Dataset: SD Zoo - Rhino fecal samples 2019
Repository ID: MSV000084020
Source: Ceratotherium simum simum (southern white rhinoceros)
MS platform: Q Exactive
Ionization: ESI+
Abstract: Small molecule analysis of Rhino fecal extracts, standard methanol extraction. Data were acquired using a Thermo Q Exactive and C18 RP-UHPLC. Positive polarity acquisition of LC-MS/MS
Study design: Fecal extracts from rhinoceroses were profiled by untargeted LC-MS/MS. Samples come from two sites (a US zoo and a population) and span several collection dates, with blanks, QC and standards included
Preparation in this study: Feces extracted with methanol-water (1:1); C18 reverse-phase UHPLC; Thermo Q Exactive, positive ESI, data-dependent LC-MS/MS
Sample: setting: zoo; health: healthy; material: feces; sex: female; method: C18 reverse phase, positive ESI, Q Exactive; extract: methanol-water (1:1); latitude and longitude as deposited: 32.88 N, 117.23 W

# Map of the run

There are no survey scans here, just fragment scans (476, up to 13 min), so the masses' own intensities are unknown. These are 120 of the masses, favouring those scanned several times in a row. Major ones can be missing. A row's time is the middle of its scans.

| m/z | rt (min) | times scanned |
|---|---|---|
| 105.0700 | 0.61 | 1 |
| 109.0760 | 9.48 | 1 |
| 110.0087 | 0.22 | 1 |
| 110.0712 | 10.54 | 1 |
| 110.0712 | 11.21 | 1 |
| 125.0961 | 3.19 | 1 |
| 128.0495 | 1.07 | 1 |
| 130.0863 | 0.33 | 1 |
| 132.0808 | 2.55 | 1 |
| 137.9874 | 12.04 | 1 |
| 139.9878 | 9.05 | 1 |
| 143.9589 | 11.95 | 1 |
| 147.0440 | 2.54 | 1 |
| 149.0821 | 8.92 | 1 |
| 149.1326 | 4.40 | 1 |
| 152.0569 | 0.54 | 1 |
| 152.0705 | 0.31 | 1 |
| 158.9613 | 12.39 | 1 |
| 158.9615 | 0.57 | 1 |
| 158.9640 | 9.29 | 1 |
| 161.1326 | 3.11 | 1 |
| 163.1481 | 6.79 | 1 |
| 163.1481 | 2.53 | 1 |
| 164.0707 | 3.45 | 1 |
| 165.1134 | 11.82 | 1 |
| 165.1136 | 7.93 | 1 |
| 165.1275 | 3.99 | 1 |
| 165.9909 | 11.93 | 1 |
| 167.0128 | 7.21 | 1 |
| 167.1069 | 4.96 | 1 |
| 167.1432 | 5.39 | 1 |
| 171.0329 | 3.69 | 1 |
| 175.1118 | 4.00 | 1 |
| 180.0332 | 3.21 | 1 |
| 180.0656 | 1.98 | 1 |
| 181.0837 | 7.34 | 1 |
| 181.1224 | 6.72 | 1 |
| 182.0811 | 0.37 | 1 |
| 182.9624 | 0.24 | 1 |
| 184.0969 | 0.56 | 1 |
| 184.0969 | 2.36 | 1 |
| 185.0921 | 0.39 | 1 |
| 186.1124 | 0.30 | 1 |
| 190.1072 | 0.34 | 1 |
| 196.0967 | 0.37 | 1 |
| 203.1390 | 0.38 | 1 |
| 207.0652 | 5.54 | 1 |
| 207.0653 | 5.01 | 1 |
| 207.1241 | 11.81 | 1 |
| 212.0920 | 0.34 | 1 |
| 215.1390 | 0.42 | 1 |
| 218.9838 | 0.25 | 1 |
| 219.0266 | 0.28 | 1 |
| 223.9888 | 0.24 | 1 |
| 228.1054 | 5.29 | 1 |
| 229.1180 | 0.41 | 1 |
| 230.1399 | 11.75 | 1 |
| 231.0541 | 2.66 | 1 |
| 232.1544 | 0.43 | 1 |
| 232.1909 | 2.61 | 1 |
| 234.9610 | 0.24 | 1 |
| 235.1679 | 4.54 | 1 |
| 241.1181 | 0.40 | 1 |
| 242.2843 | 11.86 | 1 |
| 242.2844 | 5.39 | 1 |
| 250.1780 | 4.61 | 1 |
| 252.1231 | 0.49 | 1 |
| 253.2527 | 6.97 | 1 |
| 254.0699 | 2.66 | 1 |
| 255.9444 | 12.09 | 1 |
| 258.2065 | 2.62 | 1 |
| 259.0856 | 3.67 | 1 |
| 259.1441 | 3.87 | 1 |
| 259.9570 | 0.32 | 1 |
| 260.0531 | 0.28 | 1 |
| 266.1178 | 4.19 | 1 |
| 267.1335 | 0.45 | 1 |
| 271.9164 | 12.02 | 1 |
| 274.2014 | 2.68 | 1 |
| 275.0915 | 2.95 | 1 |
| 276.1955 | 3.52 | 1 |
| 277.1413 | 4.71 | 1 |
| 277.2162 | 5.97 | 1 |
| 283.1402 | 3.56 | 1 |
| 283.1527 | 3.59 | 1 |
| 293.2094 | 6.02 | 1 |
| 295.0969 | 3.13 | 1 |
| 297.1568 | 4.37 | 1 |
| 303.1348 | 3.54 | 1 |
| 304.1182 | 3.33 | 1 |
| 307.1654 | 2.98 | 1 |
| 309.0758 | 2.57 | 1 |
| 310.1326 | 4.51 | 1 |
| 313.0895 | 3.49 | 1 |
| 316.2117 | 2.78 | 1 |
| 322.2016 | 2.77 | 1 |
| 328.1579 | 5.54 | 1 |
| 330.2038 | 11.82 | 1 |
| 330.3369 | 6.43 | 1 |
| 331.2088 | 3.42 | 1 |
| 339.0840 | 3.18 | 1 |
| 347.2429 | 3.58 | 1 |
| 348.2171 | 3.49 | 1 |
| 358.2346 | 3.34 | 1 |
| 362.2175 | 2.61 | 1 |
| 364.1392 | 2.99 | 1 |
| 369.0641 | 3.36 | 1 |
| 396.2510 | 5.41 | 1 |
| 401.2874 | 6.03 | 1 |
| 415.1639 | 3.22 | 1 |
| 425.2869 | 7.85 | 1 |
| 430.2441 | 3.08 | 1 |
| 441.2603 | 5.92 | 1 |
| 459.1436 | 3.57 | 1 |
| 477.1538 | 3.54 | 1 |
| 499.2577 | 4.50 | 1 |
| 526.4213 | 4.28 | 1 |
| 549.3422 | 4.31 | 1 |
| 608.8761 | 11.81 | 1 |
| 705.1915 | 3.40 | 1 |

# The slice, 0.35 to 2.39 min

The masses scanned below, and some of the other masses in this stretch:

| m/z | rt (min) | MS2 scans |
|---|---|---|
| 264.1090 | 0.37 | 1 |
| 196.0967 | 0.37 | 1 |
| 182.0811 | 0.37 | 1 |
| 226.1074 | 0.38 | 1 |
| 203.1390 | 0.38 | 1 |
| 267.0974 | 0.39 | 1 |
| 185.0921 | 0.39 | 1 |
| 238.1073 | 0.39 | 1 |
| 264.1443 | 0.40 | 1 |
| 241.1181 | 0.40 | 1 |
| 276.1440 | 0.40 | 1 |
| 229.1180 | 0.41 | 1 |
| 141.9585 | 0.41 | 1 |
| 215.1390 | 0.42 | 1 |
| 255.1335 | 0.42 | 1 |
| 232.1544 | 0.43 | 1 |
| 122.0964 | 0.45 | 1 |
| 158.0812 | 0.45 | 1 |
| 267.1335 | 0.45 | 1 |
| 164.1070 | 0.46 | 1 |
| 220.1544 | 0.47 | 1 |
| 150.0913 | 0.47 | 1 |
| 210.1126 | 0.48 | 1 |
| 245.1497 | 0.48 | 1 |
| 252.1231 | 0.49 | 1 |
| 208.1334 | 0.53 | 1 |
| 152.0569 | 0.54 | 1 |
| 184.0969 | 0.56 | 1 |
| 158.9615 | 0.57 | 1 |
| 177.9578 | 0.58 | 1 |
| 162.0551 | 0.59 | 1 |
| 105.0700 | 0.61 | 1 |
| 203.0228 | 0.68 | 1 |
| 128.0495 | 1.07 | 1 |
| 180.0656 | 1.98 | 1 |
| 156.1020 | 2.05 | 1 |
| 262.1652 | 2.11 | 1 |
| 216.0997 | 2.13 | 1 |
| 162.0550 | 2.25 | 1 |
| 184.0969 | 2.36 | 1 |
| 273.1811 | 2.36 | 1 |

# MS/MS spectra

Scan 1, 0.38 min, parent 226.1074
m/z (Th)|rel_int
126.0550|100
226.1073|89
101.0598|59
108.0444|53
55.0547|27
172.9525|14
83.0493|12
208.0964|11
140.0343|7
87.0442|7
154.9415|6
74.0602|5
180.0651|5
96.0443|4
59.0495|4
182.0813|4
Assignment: Ion C11H16NO4+, likely [M+H]+ of C11H15NO4; structure open.
Peak assignments:
  55.0547 C4H7+
  59.0495 C3H7O+
  74.0602 C3H8NO+
  83.0493 C5H7O+
  87.0442 C4H7O2+
  96.0443 C5H6NO+
  101.0598 C5H9O2+
  108.0444 C6H6NO+
  126.0550 C6H8NO2+
  140.0343 C6H6NO3+
  180.0651 C9H10NO3+
  182.0813 C9H12NO3+
  208.0964 C11H14NO3+
  226.1073 C11H16NO4+ precursor

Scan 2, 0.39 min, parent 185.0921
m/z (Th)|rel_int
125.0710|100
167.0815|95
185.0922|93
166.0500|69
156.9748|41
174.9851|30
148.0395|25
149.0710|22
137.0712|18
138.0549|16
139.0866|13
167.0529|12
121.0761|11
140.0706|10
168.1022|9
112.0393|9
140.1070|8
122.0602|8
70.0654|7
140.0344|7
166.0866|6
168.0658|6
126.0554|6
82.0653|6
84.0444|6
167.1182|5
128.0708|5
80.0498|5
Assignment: The ion is C8H13N2O3+.
Peak assignments:
  70.0654 C4H8N+
  80.0498 C5H6N+
  82.0653 C5H8N+
  84.0444 C4H6NO+
  112.0393 C5H6NO2+
  121.0761 C7H9N2+
  122.0602 C7H8NO+
  125.0710 C6H9N2O+
  126.0554 C6H8NO2+
  128.0708 C6H10NO2+
  137.0712 C7H9N2O+
  138.0549 C7H8NO2+
  139.0866 C7H11N2O+
  140.0344 C6H6NO3+
  140.0706 C7H10NO2+
  149.0710 C8H9N2O+
  167.0815 C8H11N2O2+
  168.0658 C8H10NO3+
  185.0922 C8H13N2O3+ precursor

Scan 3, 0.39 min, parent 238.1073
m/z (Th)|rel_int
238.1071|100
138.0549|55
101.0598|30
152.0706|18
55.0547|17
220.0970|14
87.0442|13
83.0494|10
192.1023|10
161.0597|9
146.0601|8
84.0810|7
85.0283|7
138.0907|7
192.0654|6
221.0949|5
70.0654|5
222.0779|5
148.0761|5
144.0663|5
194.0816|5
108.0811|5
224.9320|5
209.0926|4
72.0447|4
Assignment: The ion is C12H16NO4+.
Peak assignments:
  55.0547 C4H7+
  70.0654 C4H8N+
  72.0447 C3H6NO+
  83.0494 C5H7O+
  84.0810 C5H10N+
  85.0283 C4H5O2+
  87.0442 C4H7O2+
  101.0598 C5H9O2+
  108.0811 C7H10N+
  138.0549 C7H8NO2+
  138.0907 C8H12NO+
  144.0663 C6H10NO3+
  146.0601 C9H8NO+
  148.0761 C9H10NO+
  152.0706 C8H10NO2+
  161.0597 C10H9O2+
  192.0654 C10H10NO3+
  192.1023 C11H14NO2+
  194.0816 C10H12NO3+
  220.0970 C12H14NO3+
  238.1071 C12H16NO4+ precursor

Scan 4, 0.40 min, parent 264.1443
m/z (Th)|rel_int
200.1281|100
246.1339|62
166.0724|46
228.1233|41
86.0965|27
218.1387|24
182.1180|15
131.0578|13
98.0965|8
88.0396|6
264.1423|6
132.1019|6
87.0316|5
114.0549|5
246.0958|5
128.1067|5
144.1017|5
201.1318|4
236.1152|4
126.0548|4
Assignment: Ion C11H22NO6+, likely [M+H]+ of C11H21NO6; structure open. Likely class: Carboxylic acids and derivatives.
Chance of each structure for C11H21NO6 [M+H]+:
  CC(C)CC(NCC(=O)C(O)C(O)CO)C(=O)O 0.19
  CC(C)CC(NCC1(O)OCC(O)C1O)C(=O)O (in silico) 0.06
  something else 0.75
Peak assignments:
  86.0965 C5H12N+
  88.0396 C3H6NO2+
  98.0965 C6H12N+
  114.0549 C5H8NO2+
  126.0548 C6H8NO2+
  128.1067 C7H14NO+
  132.1019 C6H14NO2+
  144.1017 C7H14NO2+
  182.1180 C10H16NO2+
  200.1281 C10H18NO3+
  218.1387 C10H20NO4+
  228.1233 C11H18NO4+
  246.1339 C11H20NO5+
  264.1423 C11H22NO6+ precursor

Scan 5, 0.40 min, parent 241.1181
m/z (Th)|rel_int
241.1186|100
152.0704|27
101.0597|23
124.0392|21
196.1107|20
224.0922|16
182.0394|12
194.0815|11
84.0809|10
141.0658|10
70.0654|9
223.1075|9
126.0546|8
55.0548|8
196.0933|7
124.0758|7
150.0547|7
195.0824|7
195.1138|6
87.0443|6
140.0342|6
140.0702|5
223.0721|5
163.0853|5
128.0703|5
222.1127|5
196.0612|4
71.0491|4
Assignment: The ion is C11H17N2O4+.
Peak assignments:
  55.0548 C4H7+
  70.0654 C4H8N+
  71.0491 C4H7O+
  84.0809 C5H10N+
  87.0443 C4H7O2+
  101.0597 C5H9O2+
  124.0392 C6H6NO2+
  124.0758 C7H10NO+
  126.0546 C6H8NO2+
  128.0703 C6H10NO2+
  140.0342 C6H6NO3+
  140.0702 C7H10NO2+
  141.0658 C6H9N2O2+
  150.0547 C8H8NO2+
  152.0704 C8H10NO2+
  194.0815 C10H12NO3+
  195.1138 C10H15N2O2+
  196.0612 C9H10NO4+
  223.1075 C11H15N2O3+
  224.0922 C11H14NO4+
  241.1186 C11H17N2O4+ precursor

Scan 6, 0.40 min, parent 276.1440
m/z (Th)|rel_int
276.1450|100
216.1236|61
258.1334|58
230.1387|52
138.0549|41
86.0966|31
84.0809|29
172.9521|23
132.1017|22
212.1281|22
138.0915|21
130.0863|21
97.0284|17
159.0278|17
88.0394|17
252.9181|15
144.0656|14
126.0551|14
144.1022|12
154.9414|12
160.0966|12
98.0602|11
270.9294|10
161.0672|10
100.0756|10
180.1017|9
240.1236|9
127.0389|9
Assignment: The ion is C12H22NO6+.
Chance of each structure for C12H23NO7 [M+H-H2O]+:
  CC(C)CC(NC(C=O)C(O)C(O)C(O)CO)C(=O)O 0.24
  CC(C)CC(NCC(=O)C(O)C(O)C(O)CO)C(=O)O 0.06
  something else 0.70
Peak assignments:
  84.0809 C5H10N+
  86.0966 C5H12N+
  88.0394 C3H6NO2+
  97.0284 C5H5O2+
  98.0602 C5H8NO+
  100.0756 C5H10NO+
  126.0551 C6H8NO2+
  127.0389 C6H7O3+
  130.0863 C6H12NO2+
  132.1017 C6H14NO2+
  138.0549 C7H8NO2+
  138.0915 C8H12NO+
  144.0656 C6H10NO3+
  144.1022 C7H14NO2+
  160.0966 C7H14NO3+
  180.1017 C10H14NO2+
  212.1281 C11H18NO3+
  216.1236 C10H18NO4+
  230.1387 C11H20NO4+
  240.1236 C12H18NO4+
  258.1334 C12H20NO5+
  276.1450 C12H22NO6+ precursor

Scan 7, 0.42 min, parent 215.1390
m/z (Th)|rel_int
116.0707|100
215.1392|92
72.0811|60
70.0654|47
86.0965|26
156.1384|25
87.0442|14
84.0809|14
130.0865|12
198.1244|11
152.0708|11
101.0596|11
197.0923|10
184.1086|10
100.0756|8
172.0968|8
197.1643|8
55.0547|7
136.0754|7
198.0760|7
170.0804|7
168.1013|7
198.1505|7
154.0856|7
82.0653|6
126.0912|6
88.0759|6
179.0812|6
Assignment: Ion C10H19N2O3+, likely [M+H]+ of C10H18N2O3; structure open. Likely class: Carboxylic acids and derivatives.
Chance of each structure for C10H18N2O3 [M+H]+:
  Valylproline, CC(C)C(N)C(=O)N1CCCC1C(=O)O 0.23
  something else 0.77
Peak assignments:
  55.0547 C4H7+
  70.0654 C4H8N+
  72.0811 C4H10N+
  82.0653 C5H8N+
  84.0809 C5H10N+
  86.0965 C5H12N+
  87.0442 C4H7O2+
  88.0759 C4H10NO+
  100.0756 C5H10NO+
  101.0596 C5H9O2+
  116.0707 C5H10NO2+
  126.0912 C7H12NO+
  130.0865 C6H12NO2+
  136.0754 C8H10NO+
  152.0708 C8H10NO2+
  154.0856 C8H12NO2+
  156.1384 C9H18NO+
  168.1013 C9H14NO2+
  170.0804 C8H12NO3+
  172.0968 C8H14NO3+
  215.1392 C10H19N2O3+ precursor

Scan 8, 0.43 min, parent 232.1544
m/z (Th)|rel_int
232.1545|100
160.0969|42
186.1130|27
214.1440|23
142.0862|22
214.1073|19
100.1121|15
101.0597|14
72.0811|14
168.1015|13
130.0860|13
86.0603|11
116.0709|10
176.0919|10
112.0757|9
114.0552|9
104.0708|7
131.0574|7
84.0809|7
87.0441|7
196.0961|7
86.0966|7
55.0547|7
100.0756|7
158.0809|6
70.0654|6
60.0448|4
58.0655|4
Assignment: The ion is C11H22NO4+.
Peak assignments:
  55.0547 C4H7+
  58.0655 C3H8N+
  60.0448 C2H6NO+
  70.0654 C4H8N+
  72.0811 C4H10N+
  84.0809 C5H10N+
  86.0603 C4H8NO+
  86.0966 C5H12N+
  87.0441 C4H7O2+
  100.0756 C5H10NO+
  100.1121 C6H14N+
  101.0597 C5H9O2+
  104.0708 C4H10NO2+
  112.0757 C6H10NO+
  114.0552 C5H8NO2+
  116.0709 C5H10NO2+
  130.0860 C6H12NO2+
  142.0862 C7H12NO2+
  158.0809 C7H12NO3+
  160.0969 C7H14NO3+
  168.1015 C9H14NO2+
  176.0919 C7H14NO4+
  186.1130 C9H16NO3+
  214.1440 C11H20NO3+
  232.1545 C11H22NO4+ precursor

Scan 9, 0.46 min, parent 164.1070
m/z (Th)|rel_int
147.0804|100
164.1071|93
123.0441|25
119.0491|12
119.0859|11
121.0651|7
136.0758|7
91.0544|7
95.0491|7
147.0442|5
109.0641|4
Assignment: The ion is C10H14NO+.
Peak assignments:
  91.0544 C7H7+
  95.0491 C6H7O+
  109.0641 C7H9O+
  119.0491 C8H7O+
  119.0859 C9H11+
  121.0651 C8H9O+
  136.0758 C8H10NO+
  147.0804 C10H11O+
  164.1071 C10H14NO+ precursor

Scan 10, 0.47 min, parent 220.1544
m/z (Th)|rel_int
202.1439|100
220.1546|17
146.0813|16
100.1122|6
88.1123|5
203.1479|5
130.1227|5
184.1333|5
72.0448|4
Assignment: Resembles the [M+H]+ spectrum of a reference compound (CCCC(C)NC(C=O)C(O)C(O)C(O)CO, m/z 250.1649); the precursor differs by -CH2O. Formula C10H21NO4, [M+H]+. The link is tentative.
Peak assignments:
  72.0448 C3H6NO+
  100.1122 C6H14N+
  130.1227 C7H16NO+
  184.1333 C10H18NO2+
  202.1439 C10H20NO3+
  220.1546 C10H22NO4+ precursor

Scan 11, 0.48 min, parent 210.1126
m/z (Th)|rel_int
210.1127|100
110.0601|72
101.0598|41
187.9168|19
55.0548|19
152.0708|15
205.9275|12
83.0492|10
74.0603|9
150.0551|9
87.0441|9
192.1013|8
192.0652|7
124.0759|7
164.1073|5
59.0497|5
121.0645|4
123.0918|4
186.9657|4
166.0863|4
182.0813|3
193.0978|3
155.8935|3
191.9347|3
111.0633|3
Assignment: Ion C11H16NO3+, likely [M+H]+ of C11H15NO3; structure open.
Peak assignments:
  55.0548 C4H7+
  59.0497 C3H7O+
  74.0603 C3H8NO+
  83.0492 C5H7O+
  87.0441 C4H7O2+
  101.0598 C5H9O2+
  110.0601 C6H8NO+
  121.0645 C8H9O+
  124.0759 C7H10NO+
  150.0551 C8H8NO2+
  152.0708 C8H10NO2+
  164.1073 C10H14NO+
  166.0863 C9H12NO2+
  182.0813 C9H12NO3+
  192.1013 C11H14NO2+
  210.1127 C11H16NO3+ precursor

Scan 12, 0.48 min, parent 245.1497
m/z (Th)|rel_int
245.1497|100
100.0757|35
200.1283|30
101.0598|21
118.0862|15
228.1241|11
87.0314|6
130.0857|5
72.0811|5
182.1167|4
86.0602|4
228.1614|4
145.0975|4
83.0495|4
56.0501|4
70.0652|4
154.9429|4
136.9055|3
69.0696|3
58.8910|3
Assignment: The ion is C11H21N2O4+.
Peak assignments:
  56.0501 C3H6N+
  69.0696 C5H9+
  70.0652 C4H8N+
  72.0811 C4H10N+
  83.0495 C5H7O+
  86.0602 C4H8NO+
  100.0757 C5H10NO+
  101.0598 C5H9O2+
  118.0862 C5H12NO2+
  130.0857 C6H12NO2+
  145.0975 C6H13N2O2+
  182.1167 C10H16NO2+
  200.1283 C10H18NO3+
  228.1241 C11H18NO4+
  245.1497 C11H21N2O4+ precursor

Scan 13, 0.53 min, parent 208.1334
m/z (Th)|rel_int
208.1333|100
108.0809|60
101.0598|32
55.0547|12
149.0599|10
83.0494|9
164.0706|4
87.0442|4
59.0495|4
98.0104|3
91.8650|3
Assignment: The ion is C12H18NO2+.
Peak assignments:
  55.0547 C4H7+
  59.0495 C3H7O+
  83.0494 C5H7O+
  87.0442 C4H7O2+
  101.0598 C5H9O2+
  108.0809 C7H10N+
  149.0599 C9H9O2+
  164.0706 C9H10NO2+
  208.1333 C12H18NO2+ precursor

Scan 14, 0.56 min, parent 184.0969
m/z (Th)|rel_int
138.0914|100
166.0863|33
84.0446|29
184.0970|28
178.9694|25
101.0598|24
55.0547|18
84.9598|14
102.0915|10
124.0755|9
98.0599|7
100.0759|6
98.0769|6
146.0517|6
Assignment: The ion is C9H14NO3+.
Peak assignments:
  55.0547 C4H7+
  84.0446 C4H6NO+
  98.0599 C5H8NO+
  100.0759 C5H10NO+
  101.0598 C5H9O2+
  102.0915 C5H12NO+
  124.0755 C7H10NO+
  138.0914 C8H12NO+
  166.0863 C9H12NO2+
  184.0970 C9H14NO3+ precursor

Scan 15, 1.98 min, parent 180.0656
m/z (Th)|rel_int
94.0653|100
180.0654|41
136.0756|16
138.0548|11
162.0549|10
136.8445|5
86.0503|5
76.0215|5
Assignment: C9H9NO3, seen as [M+H]+; assigned to 4-Acetamidobenzoic acid, CC(=O)Nc1ccc(C(=O)O)cc1. Likely class: Benzene and substituted derivatives.
Chance of each structure for C9H9NO3 [M+H]+:
  4-Acetamidobenzoic acid, CC(=O)Nc1ccc(C(=O)O)cc1 0.90
  something else 0.10
Peak assignments:
  94.0653 C6H8N+
  136.0756 C8H10NO+
  138.0548 C7H8NO2+
  162.0549 C9H8NO2+
  180.0654 C9H10NO3+ precursor

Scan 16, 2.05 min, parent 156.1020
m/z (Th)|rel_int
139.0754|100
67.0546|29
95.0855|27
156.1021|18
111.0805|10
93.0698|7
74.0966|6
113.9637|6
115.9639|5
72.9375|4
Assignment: The ion is C8H14NO2+.
Peak assignments:
  67.0546 C5H7+
  74.0966 C4H12N+
  93.0698 C7H9+
  95.0855 C7H11+
  111.0805 C7H11O+
  139.0754 C8H11O2+
  156.1021 C8H14NO2+ precursor

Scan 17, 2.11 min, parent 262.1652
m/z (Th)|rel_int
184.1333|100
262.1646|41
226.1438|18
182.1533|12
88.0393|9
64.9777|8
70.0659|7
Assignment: Ion C12H24NO5+, likely [M+H]+ of C12H23NO5; structure open.
Peak assignments:
  70.0659 C4H8N+
  88.0393 C3H6NO2+
  182.1533 C11H20NO+
  184.1333 C10H18NO2+
  226.1438 C12H20NO3+
  262.1646 C12H24NO5+ precursor

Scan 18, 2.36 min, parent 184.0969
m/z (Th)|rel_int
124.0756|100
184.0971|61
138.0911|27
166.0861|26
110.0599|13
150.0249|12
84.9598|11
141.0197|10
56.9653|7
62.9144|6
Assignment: Ion C9H14NO3+, likely [M+H]+ of C9H13NO3; structure open.
Chance of each structure for C9H13NO3 [M+H]+:
  CC1(C)OC(=O)C2C(=O)NCCC21 0.07
  O=C(O)CC12CCCN1C(=O)CC2 (in silico) 0.04
  something else 0.89
Peak assignments:
  110.0599 C6H8NO+
  124.0756 C7H10NO+
  138.0911 C8H12NO+
  166.0861 C9H12NO2+
  184.0971 C9H14NO3+ precursor

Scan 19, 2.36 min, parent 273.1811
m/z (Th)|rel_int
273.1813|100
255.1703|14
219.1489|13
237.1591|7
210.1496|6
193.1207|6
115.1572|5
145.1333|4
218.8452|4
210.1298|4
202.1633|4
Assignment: The ion is C13H25N2O4+.
Peak assignments:
  145.1333 C7H17N2O+
  210.1496 C12H20NO2+
  219.1489 C13H19N2O+
  237.1591 C13H21N2O2+
  255.1703 C13H23N2O3+
  273.1813 C13H25N2O4+ precursor

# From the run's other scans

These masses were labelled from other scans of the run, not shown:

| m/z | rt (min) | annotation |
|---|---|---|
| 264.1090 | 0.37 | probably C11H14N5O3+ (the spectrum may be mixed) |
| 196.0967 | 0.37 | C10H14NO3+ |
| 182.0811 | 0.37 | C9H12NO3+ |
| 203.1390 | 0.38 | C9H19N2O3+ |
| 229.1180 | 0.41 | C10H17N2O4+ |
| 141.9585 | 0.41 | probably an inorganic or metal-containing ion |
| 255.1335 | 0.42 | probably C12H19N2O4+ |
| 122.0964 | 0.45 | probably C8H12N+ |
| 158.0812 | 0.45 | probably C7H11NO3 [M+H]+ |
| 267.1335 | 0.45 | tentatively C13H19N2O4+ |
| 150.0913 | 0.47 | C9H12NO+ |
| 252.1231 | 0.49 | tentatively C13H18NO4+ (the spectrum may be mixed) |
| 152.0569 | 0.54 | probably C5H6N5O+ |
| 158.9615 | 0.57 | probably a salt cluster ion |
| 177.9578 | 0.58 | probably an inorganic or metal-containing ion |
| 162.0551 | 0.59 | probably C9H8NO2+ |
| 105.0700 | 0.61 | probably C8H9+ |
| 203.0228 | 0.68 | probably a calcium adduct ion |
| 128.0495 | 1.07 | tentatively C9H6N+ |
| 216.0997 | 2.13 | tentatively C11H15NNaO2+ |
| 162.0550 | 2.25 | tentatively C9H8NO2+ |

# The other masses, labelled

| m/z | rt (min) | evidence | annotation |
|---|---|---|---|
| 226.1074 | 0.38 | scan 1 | probably C11H15NO4 [M+H]+ |
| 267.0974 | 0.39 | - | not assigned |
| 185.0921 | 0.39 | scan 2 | C8H13N2O3+ |
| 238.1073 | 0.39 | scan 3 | C12H16NO4+ |
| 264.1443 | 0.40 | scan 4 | probably C11H21NO6 [M+H]+ |
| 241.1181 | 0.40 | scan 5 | C11H17N2O4+ |
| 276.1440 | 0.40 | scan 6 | C12H22NO6+ |
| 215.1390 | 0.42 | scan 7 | probably C10H18N2O3 [M+H]+ |
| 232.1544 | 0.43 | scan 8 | C11H22NO4+ |
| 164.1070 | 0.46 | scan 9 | C10H14NO+ |
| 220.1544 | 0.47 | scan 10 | probably C10H21NO4 [M+H]+ |
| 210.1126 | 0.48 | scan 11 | probably C11H15NO3 [M+H]+ |
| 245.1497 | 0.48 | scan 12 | C11H21N2O4+ |
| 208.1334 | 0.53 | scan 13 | C12H18NO2+ |
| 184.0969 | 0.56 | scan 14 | C9H14NO3+ |
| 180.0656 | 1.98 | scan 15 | 4-Acetamidobenzoic acid, C9H9NO3 [M+H]+ |
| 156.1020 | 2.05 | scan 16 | C8H14NO2+ |
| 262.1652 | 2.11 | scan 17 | probably C12H23NO5 [M+H]+ |
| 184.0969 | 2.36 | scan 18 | probably C9H13NO3 [M+H]+ |
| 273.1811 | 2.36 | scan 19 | C13H25N2O4+ |